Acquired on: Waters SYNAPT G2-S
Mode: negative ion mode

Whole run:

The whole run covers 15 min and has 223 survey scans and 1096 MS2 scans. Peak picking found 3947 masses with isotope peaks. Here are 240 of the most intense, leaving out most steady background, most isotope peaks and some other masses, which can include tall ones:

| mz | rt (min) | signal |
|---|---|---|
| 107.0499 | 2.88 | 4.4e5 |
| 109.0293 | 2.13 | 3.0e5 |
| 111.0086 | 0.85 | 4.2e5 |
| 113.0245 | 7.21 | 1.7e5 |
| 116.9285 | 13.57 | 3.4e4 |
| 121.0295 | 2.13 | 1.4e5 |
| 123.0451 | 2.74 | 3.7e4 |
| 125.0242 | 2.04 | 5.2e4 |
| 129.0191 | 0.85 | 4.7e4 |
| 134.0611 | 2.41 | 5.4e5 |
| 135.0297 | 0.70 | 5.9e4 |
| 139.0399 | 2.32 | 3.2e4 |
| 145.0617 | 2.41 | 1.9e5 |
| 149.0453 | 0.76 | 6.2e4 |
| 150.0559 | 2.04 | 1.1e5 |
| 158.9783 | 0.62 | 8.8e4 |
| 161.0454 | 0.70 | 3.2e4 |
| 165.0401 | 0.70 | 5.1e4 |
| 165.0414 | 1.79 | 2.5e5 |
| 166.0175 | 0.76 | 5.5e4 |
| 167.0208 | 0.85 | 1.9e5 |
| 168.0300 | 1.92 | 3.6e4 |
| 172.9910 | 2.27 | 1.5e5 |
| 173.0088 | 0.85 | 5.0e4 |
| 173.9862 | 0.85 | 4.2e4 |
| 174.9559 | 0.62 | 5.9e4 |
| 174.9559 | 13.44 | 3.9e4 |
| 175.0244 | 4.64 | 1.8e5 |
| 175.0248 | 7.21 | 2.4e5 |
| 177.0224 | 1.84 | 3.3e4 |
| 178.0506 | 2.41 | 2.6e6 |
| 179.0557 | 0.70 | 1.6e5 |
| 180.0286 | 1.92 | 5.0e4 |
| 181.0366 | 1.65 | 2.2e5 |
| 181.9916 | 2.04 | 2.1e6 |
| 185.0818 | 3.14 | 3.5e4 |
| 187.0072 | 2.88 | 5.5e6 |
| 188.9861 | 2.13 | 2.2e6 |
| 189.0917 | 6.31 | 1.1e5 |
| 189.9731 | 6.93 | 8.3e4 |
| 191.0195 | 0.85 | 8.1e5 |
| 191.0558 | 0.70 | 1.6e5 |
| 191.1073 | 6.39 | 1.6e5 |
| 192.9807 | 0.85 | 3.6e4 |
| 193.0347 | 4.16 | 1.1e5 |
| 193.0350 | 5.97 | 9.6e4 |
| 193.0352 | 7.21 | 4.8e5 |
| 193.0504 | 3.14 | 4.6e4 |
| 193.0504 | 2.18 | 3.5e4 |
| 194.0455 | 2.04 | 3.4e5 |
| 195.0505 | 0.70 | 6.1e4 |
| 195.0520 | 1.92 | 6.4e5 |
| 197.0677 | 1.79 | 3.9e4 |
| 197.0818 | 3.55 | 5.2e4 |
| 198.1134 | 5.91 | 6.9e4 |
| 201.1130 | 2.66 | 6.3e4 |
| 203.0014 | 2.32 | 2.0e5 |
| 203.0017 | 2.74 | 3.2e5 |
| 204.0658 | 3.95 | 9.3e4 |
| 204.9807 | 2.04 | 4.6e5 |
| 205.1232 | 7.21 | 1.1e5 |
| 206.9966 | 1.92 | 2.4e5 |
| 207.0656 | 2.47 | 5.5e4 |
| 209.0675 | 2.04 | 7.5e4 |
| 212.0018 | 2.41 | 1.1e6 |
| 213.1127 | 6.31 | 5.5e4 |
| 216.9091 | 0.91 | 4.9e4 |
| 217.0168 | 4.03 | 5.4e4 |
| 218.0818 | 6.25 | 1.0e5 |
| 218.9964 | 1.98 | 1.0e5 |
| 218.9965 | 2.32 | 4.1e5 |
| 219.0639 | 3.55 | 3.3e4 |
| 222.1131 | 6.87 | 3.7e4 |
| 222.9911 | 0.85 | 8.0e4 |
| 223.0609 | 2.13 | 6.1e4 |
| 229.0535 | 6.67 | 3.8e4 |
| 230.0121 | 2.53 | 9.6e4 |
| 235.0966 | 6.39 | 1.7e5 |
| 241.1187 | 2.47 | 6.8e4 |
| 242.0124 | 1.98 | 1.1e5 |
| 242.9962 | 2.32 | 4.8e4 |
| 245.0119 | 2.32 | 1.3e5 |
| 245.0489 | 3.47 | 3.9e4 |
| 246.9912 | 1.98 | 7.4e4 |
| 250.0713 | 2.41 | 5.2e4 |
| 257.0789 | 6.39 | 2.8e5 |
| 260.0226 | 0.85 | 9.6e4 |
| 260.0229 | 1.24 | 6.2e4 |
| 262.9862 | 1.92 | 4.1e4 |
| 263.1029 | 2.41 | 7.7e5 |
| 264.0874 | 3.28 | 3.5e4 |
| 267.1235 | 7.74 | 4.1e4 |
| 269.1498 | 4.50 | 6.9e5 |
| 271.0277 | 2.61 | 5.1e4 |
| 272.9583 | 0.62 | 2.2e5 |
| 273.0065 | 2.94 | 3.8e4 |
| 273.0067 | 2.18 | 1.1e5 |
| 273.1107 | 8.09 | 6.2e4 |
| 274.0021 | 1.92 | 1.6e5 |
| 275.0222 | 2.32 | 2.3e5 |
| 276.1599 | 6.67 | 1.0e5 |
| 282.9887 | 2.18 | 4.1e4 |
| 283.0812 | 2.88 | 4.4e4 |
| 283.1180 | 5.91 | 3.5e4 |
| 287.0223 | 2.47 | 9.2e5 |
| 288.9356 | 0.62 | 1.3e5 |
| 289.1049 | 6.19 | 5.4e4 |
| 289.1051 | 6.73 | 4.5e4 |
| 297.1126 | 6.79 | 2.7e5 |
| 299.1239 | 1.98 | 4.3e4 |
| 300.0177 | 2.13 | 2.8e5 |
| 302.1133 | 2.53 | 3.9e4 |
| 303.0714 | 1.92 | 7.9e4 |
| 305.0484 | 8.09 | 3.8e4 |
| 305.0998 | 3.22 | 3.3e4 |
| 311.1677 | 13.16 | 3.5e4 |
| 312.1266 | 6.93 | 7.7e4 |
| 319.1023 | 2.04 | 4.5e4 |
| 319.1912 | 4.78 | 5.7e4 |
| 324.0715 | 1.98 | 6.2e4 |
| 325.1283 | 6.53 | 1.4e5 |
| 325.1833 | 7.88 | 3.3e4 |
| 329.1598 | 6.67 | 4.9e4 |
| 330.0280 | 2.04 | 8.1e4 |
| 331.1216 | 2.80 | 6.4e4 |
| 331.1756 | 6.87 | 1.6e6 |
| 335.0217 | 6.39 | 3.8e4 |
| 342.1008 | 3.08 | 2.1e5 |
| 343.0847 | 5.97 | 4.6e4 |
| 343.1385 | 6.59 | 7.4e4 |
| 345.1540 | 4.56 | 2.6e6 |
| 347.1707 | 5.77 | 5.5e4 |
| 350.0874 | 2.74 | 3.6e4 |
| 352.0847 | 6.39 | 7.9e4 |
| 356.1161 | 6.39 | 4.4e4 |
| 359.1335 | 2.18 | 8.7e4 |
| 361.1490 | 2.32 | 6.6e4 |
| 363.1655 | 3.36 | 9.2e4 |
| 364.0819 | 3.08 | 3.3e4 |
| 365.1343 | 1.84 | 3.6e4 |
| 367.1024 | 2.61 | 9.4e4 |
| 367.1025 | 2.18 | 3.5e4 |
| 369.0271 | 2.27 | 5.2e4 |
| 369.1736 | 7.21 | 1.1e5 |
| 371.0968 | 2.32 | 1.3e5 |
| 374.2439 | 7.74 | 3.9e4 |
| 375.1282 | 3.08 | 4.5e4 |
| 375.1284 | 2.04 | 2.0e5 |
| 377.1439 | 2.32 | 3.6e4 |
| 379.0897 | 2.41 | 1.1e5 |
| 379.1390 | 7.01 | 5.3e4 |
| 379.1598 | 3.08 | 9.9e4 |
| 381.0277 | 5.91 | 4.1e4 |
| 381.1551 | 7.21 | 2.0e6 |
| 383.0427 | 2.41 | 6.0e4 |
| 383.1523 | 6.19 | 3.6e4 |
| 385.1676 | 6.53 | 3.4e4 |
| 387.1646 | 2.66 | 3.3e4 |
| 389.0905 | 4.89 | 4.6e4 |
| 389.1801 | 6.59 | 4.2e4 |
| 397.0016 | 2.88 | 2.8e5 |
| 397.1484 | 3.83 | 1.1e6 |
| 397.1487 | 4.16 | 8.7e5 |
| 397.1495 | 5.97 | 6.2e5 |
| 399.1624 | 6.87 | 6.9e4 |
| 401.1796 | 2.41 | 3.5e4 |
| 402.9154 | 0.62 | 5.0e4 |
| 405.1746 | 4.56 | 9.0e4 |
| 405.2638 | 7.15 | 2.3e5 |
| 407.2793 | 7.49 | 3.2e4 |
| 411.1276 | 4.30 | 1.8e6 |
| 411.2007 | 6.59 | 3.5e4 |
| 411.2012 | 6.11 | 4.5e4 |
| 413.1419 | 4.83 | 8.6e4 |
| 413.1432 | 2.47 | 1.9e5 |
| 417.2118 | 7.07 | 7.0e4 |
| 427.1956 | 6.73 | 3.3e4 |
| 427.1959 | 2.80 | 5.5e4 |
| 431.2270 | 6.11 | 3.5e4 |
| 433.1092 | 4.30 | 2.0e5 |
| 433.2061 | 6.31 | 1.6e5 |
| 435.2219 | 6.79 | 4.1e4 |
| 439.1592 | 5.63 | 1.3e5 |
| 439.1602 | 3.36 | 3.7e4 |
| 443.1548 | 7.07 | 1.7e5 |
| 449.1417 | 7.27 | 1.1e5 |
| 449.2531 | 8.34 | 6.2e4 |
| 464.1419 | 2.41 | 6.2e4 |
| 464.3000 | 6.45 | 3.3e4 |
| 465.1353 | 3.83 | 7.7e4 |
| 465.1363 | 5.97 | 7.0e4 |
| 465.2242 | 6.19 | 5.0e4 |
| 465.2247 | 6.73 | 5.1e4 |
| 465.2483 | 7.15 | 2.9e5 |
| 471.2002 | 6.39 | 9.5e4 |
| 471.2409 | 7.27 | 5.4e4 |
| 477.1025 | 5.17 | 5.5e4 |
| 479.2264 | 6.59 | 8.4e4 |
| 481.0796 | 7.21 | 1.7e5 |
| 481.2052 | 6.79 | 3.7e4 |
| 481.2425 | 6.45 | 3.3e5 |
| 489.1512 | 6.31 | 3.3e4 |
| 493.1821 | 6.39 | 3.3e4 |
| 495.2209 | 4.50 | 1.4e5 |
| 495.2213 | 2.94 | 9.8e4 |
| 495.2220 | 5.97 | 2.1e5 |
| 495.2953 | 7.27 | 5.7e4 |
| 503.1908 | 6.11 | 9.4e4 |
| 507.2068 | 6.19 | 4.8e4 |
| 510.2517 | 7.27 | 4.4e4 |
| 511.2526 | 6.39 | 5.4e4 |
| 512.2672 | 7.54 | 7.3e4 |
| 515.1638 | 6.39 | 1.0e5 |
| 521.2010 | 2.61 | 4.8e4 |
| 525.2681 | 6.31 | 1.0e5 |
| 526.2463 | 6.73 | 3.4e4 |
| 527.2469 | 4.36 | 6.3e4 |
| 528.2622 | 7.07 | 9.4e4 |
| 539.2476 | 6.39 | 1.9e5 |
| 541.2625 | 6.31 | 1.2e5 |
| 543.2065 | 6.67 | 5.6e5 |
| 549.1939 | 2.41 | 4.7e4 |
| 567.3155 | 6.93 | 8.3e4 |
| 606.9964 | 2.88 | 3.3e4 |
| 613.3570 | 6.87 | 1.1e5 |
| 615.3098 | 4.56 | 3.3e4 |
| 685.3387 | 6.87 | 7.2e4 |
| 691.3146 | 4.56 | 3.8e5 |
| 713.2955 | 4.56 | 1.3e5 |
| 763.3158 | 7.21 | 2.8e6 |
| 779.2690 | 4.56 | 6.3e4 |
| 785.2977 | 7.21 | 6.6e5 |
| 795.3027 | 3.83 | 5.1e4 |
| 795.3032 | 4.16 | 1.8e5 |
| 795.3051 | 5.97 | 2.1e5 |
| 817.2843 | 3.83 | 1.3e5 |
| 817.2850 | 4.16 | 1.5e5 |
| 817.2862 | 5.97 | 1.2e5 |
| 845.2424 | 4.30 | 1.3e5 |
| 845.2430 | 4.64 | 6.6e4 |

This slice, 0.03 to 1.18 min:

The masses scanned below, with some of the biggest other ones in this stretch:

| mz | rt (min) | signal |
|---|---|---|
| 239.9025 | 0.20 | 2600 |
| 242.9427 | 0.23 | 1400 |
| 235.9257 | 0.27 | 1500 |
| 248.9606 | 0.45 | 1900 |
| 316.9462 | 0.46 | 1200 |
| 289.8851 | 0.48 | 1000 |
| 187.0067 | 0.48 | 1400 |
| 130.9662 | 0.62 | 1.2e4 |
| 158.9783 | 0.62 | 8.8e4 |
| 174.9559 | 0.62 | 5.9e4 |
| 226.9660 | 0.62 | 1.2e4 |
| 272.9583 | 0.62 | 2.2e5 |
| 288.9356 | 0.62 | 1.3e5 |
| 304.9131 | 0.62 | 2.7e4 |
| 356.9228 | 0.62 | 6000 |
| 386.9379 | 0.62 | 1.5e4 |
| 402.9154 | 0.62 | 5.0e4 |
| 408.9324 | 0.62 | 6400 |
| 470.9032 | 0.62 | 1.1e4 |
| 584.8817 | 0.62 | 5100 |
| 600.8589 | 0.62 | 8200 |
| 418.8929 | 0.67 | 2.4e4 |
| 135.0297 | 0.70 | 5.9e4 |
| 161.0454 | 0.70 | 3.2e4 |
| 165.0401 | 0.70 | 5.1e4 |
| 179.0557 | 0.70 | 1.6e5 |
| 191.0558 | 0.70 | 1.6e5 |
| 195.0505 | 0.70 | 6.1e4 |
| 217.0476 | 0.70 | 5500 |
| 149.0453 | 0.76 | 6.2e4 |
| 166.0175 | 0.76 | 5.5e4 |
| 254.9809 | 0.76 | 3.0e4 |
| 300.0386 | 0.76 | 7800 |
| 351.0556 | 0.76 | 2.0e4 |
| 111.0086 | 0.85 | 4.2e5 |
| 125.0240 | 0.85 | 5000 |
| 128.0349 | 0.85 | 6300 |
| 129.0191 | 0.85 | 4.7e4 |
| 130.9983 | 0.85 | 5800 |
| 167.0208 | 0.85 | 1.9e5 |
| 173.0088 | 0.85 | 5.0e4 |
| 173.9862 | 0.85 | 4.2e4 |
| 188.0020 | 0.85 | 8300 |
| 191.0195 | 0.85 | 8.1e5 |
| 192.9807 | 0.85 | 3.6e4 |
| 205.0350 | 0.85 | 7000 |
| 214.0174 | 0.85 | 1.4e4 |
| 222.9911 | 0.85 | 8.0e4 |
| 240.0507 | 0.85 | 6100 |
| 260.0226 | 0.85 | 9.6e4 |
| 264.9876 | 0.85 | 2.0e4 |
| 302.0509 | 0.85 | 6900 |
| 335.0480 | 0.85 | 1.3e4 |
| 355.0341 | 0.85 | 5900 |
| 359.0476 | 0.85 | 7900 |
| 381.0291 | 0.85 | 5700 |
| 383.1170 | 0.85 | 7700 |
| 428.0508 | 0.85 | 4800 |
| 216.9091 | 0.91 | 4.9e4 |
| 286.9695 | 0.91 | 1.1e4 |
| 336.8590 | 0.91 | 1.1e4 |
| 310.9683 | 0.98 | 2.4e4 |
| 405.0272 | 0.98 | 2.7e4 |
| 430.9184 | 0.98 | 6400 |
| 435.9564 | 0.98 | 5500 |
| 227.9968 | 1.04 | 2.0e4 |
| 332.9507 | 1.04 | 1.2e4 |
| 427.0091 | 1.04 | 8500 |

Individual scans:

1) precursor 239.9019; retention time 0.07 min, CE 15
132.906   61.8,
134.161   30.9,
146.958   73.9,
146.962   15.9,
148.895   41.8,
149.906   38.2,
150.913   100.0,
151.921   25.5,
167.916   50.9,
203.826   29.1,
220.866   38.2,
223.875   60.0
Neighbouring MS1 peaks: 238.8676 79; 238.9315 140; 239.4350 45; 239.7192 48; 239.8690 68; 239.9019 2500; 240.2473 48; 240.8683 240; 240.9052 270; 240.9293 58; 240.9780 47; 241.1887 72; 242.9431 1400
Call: Likely inorganic or metal-containing ion. A better scan would help confirm this.

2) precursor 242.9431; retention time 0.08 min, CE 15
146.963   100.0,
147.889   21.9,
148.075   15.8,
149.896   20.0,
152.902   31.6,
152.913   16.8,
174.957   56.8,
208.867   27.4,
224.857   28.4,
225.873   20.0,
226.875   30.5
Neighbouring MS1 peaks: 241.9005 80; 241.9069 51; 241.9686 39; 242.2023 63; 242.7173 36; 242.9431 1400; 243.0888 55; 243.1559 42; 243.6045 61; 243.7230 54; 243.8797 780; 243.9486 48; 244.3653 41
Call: Likely inorganic or metal-containing ion. A better scan would help confirm this.

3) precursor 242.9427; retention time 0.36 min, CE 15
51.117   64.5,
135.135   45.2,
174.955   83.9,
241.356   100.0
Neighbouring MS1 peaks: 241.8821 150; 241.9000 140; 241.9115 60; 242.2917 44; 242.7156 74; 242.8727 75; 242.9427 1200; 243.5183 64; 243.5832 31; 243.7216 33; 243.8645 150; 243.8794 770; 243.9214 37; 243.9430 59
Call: Likely inorganic or metal-containing ion. A better scan would help confirm this.

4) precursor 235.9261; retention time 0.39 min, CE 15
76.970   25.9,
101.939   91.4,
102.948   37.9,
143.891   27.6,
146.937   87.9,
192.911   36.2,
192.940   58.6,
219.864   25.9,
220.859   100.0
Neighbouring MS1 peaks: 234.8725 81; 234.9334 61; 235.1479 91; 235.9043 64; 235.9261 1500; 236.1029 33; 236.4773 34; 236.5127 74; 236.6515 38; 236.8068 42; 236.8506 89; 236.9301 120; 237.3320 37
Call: Likely inorganic or metal-containing ion. A better scan would help confirm this.

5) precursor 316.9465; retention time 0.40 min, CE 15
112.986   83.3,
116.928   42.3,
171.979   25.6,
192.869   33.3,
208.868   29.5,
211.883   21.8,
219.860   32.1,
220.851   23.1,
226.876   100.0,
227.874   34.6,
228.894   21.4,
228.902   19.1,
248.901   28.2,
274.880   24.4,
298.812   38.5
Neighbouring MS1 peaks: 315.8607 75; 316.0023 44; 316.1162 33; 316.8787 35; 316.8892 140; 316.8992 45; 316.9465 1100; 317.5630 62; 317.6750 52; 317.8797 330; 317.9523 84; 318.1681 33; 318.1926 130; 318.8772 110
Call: Likely inorganic or metal-containing ion. A better scan would help confirm this.

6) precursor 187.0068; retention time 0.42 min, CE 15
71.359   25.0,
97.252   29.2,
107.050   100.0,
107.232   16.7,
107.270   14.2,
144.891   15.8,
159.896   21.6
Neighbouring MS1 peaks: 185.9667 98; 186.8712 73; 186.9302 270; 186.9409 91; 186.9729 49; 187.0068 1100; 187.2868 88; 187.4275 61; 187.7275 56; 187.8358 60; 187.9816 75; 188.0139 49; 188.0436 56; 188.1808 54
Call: Likely formula C7H8O4S ([M-H]-, ion C7H7O4S-). Much of the strong signal is not assigned to this ion.

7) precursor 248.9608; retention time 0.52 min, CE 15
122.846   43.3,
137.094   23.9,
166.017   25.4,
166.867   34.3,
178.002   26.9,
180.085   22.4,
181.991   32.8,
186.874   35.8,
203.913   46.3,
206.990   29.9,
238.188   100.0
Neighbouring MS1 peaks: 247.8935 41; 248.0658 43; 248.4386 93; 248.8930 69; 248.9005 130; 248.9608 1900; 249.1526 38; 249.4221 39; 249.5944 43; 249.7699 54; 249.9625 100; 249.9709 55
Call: Likely inorganic or metal-containing ion. A better scan would help confirm this.

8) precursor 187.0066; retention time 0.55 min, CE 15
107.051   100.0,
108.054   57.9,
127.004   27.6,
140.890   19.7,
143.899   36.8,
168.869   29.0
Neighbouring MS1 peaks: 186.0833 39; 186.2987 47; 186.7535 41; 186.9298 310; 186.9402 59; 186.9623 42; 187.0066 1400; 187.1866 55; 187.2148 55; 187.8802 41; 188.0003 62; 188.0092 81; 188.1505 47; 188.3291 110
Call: Likely formula C7H8O4S ([M-H]-, ion C7H7O4S-). Much of the strong signal is not assigned to this ion.

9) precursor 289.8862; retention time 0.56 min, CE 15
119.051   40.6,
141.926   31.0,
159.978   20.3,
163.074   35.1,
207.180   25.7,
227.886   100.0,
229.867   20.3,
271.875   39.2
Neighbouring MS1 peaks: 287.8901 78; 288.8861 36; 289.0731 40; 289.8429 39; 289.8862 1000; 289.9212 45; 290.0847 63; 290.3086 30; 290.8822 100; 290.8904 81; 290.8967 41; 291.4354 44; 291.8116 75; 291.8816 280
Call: Neutral losses: H2O to 271.875, C2H4O2 to 229.867.

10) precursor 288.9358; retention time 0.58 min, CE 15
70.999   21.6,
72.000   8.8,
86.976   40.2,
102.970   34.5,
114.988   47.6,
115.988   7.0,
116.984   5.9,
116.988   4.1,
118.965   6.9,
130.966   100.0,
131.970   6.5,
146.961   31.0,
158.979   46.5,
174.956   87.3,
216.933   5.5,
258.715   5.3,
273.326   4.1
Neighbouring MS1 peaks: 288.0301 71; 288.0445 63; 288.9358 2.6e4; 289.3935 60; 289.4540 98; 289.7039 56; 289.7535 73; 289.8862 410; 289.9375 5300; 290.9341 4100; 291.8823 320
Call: Likely inorganic or metal-containing ion.

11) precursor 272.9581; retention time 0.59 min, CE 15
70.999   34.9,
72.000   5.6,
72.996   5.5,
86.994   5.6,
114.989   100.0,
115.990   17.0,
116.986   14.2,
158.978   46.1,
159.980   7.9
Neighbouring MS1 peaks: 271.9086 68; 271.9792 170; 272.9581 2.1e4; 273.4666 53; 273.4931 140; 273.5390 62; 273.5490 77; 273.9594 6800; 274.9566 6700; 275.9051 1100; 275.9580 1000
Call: Likely inorganic or metal-containing ion. A better scan would help confirm this.

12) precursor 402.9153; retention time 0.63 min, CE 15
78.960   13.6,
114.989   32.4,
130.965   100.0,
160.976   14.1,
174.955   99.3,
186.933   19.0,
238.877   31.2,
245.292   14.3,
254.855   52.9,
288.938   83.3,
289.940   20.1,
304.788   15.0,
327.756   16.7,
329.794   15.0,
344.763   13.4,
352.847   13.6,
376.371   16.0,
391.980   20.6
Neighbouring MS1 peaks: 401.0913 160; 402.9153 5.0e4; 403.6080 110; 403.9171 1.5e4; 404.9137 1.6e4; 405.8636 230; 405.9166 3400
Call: Likely inorganic or metal-containing ion. A better scan would help confirm this.

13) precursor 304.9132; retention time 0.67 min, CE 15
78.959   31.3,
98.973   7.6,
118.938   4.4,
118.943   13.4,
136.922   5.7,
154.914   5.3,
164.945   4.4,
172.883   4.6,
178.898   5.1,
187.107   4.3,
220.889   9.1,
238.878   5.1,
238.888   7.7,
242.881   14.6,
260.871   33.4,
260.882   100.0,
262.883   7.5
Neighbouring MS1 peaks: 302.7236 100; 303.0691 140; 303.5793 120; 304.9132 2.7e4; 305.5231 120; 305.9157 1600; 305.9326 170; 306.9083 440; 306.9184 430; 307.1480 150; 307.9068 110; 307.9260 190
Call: Likely inorganic or metal-containing ion.

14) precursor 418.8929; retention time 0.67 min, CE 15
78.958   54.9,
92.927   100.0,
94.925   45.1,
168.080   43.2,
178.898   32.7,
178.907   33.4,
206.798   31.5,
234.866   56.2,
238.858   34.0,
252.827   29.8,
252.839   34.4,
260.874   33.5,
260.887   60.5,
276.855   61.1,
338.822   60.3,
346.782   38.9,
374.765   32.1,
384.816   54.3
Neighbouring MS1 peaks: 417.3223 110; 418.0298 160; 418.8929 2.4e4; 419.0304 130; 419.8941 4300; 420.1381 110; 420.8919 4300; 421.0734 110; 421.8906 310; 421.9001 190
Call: Likely inorganic or metal-containing ion. A better scan would help confirm this.

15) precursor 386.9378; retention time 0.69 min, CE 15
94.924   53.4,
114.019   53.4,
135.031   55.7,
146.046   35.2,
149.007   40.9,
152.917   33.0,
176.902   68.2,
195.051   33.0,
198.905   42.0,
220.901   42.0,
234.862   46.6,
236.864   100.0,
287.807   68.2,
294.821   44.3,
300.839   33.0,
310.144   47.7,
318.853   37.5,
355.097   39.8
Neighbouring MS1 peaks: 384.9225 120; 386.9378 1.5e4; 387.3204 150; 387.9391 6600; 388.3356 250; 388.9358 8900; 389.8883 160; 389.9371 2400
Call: Not annotated.

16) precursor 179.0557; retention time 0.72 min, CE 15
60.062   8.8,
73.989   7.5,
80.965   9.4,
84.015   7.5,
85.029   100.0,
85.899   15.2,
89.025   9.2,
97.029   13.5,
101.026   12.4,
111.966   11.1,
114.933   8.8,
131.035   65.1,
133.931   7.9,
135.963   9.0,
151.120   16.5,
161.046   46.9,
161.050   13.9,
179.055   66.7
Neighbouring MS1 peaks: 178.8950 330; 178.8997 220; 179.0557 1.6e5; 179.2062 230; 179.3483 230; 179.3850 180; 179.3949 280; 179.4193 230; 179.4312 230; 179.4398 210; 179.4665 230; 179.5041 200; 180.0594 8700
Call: Likely formula C6H12O6 ([M-H]-, ion C6H11O6-).
Peak formulas, by exact mass: m/z 85.029 C4H5O2-; m/z 89.025 C3H5O3-; m/z 97.029 C5H5O2-; m/z 131.035 C5H7O4-; m/z 161.046 C6H9O5-; m/z 179.055 precursor

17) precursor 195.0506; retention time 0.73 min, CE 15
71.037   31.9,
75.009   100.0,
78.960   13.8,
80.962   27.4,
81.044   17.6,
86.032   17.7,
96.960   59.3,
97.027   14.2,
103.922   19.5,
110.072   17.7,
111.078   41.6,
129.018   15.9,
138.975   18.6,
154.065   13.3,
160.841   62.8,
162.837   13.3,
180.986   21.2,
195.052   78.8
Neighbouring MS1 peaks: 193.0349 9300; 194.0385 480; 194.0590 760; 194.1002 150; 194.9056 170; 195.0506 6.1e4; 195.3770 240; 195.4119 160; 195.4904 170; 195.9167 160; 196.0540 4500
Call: [M-H]- of C6H12O7; a weak lead is Gluconic acid, O=C(O)C(O)C(O)C(O)C(O)CO or something close to it. Much of the strong signal is not assigned to this ion.

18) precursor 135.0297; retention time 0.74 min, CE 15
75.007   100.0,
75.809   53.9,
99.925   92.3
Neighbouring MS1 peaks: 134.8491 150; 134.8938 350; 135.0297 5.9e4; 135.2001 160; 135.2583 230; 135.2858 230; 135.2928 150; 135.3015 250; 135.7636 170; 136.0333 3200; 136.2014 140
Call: The ion is C4H7O5-. A better scan would help confirm this. Much of the strong signal is not assigned to this ion.

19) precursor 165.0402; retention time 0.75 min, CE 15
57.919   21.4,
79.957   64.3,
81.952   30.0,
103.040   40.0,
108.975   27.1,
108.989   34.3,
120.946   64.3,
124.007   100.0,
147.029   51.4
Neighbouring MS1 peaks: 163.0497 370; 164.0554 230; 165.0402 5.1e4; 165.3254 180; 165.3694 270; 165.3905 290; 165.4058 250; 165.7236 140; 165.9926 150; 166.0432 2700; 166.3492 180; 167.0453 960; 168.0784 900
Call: The ion is C5H9O6-. Much of the strong signal is not assigned to this ion.

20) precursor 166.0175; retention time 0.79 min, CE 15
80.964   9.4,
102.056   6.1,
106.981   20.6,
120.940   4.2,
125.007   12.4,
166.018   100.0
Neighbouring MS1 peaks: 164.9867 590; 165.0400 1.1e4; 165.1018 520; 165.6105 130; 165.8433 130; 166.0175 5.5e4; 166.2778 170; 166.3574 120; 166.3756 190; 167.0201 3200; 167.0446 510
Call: Likely formula C4H9NO4S ([M-H]-, ion C4H8NO4S-).
Peak formulas, by exact mass: m/z 102.056 C4H8NO2-; m/z 106.981 C2H3O3S-; m/z 166.018 precursor
Chance of each structure for C4H9NO4S [M-H]-: N-Acetyltaurine, CC(=O)NCCS(=O)(=O)O (0.28); CN(C=O)CC=S(=O)(O)O (0.09); other (0.63)

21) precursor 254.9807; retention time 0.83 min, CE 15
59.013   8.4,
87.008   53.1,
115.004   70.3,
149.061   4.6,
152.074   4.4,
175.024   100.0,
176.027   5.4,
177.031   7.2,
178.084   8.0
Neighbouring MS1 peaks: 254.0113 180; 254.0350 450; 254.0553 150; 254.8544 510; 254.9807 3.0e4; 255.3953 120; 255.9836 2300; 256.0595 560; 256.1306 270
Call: Likely formula C6H8O9S ([M-H]-, ion C6H7O9S-).
Peak formulas, by exact mass: m/z 59.013 C2H3O2-; m/z 87.008 C3H3O3-; m/z 115.004 C4H3O4-; m/z 175.024 C6H7O6-
Chance of each structure for C6H8O9S [M-H]-: ascorbic acid 2-sulfate, O=C1OC(C(O)CO)C(O)=C1OS(=O)(=O)O (0.30); Ascorbic acid 3-sulfate, O=C1OC(C(O)CO)C(OS(=O)(=O)O)=C1O (0.20); other (0.50)

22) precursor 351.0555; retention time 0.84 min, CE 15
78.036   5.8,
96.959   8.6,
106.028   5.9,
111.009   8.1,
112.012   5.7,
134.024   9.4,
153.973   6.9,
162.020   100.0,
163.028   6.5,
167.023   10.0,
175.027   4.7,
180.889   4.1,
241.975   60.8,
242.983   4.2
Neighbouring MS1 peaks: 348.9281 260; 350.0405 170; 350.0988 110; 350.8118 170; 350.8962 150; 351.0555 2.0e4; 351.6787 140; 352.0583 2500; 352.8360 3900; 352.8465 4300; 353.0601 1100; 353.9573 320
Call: The ion is C12H15O12-. A better scan would help confirm this. Much of the strong signal is not assigned to this ion.

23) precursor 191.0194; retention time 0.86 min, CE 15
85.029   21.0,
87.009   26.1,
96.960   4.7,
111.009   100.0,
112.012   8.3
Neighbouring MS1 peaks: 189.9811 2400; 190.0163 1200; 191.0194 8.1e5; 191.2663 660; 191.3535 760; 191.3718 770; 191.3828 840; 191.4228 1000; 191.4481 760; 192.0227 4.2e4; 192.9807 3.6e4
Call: Tentative: Citric acid (C6H8O7, [M-H]-), O=C(O)CC(O)(CC(=O)O)C(=O)O, or a close isomer. (Carboxylic acids and derivatives).
Peak formulas, by exact mass: m/z 85.029 C4H5O2-; m/z 87.009 C3H3O3-; m/z 111.009 C5H3O3-

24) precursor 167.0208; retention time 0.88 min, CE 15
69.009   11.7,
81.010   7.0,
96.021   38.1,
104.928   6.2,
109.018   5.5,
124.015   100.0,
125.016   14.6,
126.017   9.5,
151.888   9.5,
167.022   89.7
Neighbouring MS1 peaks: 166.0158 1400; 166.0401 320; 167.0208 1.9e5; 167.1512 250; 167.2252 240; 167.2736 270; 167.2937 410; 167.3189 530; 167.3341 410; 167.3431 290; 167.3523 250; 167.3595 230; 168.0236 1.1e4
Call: Best structure, with high confidence: Uric acid, O=c1[nH]c(=O)c2[nH]c(O)nc2[nH]1 (C5H4N4O3, [M-H]-). Likely class: Imidazopyrimidines.
Peak formulas, by exact mass: m/z 69.009 C2HN2O-; m/z 81.010 C3HN2O-; m/z 96.021 C3H2N3O-; m/z 124.015 C4H2N3O2-; m/z 167.022 precursor
Chance of each structure for C5H4N4O3 [M-H]-: Uric acid, O=c1[nH]c(=O)c2[nH]c(O)nc2[nH]1 (0.92); other (0.08)

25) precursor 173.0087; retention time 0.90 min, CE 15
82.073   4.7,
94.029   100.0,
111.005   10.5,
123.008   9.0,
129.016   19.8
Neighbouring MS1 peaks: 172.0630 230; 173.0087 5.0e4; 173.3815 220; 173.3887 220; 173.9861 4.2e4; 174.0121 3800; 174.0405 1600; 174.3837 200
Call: Likely formula C6H6O6 ([M-H]-, ion C6H5O6-). Much of the strong signal is not assigned to this ion.

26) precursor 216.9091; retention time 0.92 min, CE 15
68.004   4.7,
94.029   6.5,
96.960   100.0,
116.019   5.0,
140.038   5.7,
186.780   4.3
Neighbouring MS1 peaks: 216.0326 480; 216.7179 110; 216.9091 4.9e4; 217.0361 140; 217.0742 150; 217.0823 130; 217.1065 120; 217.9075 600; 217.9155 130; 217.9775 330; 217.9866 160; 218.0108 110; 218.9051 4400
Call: Likely inorganic or metal-containing ion.

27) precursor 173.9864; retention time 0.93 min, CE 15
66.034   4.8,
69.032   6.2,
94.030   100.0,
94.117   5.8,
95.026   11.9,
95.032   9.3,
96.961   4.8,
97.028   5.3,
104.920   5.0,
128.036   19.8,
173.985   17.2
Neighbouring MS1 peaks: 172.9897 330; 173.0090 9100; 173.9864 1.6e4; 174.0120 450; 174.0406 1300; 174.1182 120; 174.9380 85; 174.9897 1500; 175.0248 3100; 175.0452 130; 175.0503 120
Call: Likely formula C5H5NO4S ([M-H]-, ion C5H4NO4S-). A better scan would help confirm this.
Peak formulas, by exact mass: m/z 66.034 C4H4N-; m/z 94.030 C5H4NO-; m/z 96.961 HO4S-

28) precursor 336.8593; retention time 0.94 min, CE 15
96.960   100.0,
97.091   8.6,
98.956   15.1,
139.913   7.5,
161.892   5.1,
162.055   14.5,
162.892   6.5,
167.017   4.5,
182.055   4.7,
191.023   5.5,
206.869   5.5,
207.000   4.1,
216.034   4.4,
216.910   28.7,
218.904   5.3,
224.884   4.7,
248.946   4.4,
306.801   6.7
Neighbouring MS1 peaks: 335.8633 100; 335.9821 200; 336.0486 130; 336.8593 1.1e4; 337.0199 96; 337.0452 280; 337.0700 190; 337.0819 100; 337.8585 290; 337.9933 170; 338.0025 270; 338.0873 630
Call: Likely inorganic or metal-containing ion. A better scan would help confirm this.

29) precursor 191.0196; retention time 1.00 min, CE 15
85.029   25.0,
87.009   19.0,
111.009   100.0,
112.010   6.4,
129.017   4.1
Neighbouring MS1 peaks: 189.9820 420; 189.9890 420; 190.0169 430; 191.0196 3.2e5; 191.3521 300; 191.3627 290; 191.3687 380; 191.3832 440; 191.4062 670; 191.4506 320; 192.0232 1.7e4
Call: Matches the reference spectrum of Citric acid. Formula C6H8O7, ion [M-H]-, structure O=C(O)CC(O)(CC(=O)O)C(=O)O. Compound class: Organic acids and derivatives > Carboxylic acids and derivatives.
Peak formulas, by exact mass: m/z 85.029 C4H5O2-; m/z 87.009 C3H3O3-; m/z 111.009 C5H3O3-

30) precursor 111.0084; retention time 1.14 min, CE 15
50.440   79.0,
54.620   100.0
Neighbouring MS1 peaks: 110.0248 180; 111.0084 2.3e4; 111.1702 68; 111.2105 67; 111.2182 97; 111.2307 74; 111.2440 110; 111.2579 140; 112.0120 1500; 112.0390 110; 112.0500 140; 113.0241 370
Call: Comes out with scan 29, whose fragments include this mass, so it may be a piece broken off in the ion source. From this scan alone: Tentative composition C5H3O3-. A better scan would help confirm this. Much of the strong signal is not assigned to this ion.

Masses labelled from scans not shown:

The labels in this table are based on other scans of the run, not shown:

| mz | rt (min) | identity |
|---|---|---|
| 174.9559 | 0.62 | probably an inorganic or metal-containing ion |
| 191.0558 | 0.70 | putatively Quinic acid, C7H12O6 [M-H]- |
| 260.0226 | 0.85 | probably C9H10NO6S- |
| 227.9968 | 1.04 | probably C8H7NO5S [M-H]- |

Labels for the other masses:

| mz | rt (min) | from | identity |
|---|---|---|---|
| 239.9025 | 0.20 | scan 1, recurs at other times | probably an inorganic or metal-containing ion (perhaps background, or a peak's tail) |
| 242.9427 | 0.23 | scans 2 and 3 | probably an inorganic or metal-containing ion |
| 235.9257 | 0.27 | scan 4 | probably an inorganic or metal-containing ion |
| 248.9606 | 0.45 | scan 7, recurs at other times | probably an inorganic or metal-containing ion (perhaps background, or a peak's tail) |
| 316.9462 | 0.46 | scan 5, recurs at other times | probably an inorganic or metal-containing ion (perhaps background, or a peak's tail) |
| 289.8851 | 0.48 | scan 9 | unassigned |
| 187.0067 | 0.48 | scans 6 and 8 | probably C7H8O4S [M-H]- (the spectrum may be mixed) |
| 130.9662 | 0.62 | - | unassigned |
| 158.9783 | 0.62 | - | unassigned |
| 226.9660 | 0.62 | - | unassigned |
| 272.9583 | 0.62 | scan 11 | probably an inorganic or metal-containing ion |
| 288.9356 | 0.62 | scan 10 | probably an inorganic or metal-containing ion |
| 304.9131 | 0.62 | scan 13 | probably an inorganic or metal-containing ion |
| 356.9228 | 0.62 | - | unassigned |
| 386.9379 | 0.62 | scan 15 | unassigned |
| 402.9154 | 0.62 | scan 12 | probably an inorganic or metal-containing ion |
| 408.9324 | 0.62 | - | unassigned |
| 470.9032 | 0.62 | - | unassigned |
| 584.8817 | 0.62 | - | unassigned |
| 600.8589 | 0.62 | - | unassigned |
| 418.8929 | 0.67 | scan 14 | probably an inorganic or metal-containing ion |
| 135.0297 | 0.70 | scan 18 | probably C4H7O5- (the spectrum may be mixed) |
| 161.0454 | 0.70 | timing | probably [M-H-H2O]- of the molecule that gives 179.0557 (C6H12O6) |
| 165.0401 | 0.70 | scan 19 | probably C5H9O6- (the spectrum may be mixed) |
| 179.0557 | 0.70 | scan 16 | probably C6H12O6 [M-H]- |
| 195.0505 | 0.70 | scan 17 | tentatively Gluconic acid or an isomer, C6H12O7 [M-H]- (the spectrum may be mixed) |
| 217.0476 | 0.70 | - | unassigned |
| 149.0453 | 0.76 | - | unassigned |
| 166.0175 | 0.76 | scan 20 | probably C4H9NO4S [M-H]- |
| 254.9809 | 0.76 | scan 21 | probably C6H8O9S [M-H]- |
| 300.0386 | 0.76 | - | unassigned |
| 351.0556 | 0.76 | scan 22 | probably C12H15O12- (the spectrum may be mixed) |
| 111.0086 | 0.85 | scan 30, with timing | C5H3O3-, probably an in-source fragment of the molecule that gives 191.0195 (putatively Citric acid) |
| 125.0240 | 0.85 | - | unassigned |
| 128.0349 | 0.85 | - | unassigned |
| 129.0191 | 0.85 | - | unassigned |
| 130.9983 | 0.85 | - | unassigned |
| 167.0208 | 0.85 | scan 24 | Uric acid, C5H4N4O3 [M-H]- |
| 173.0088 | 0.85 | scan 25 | probably C6H6O6 [M-H]- (the spectrum may be mixed) |
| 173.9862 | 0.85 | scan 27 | probably C5H5NO4S [M-H]- |
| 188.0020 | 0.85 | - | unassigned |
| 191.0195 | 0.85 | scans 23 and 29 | putatively Citric acid, C6H8O7 [M-H]- |
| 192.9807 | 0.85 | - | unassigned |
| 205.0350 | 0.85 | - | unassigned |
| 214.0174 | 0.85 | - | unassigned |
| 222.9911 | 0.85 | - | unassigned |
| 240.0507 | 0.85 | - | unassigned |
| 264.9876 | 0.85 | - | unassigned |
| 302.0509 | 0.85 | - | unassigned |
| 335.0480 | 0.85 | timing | probably [2M-H]- of the molecule that gives 167.0208 (Uric acid) |
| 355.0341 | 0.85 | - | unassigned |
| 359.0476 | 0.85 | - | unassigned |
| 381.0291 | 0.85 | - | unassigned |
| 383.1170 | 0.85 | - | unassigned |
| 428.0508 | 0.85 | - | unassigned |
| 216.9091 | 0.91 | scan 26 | probably an inorganic or metal-containing ion |
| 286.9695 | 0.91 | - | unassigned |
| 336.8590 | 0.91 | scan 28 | probably an inorganic or metal-containing ion |
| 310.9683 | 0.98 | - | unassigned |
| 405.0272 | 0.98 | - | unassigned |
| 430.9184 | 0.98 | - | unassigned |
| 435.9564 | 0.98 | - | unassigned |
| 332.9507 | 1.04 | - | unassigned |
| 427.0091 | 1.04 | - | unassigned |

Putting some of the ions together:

- At 0.70 min, 2 masses probably come from one molecule, C6H12O6: 179.0557 [M-H]- and 161.0454 [M-H-H2O]-.
- At 0.85 min, 2 masses probably come from one molecule, putatively Citric acid (C6H8O7): 191.0195 [M-H]- and 111.0086 fragment.
- At 0.85 min, 2 masses probably come from one molecule, Uric acid (C5H4N4O3): 167.0208 [M-H]- and 335.0480 [2M-H]-.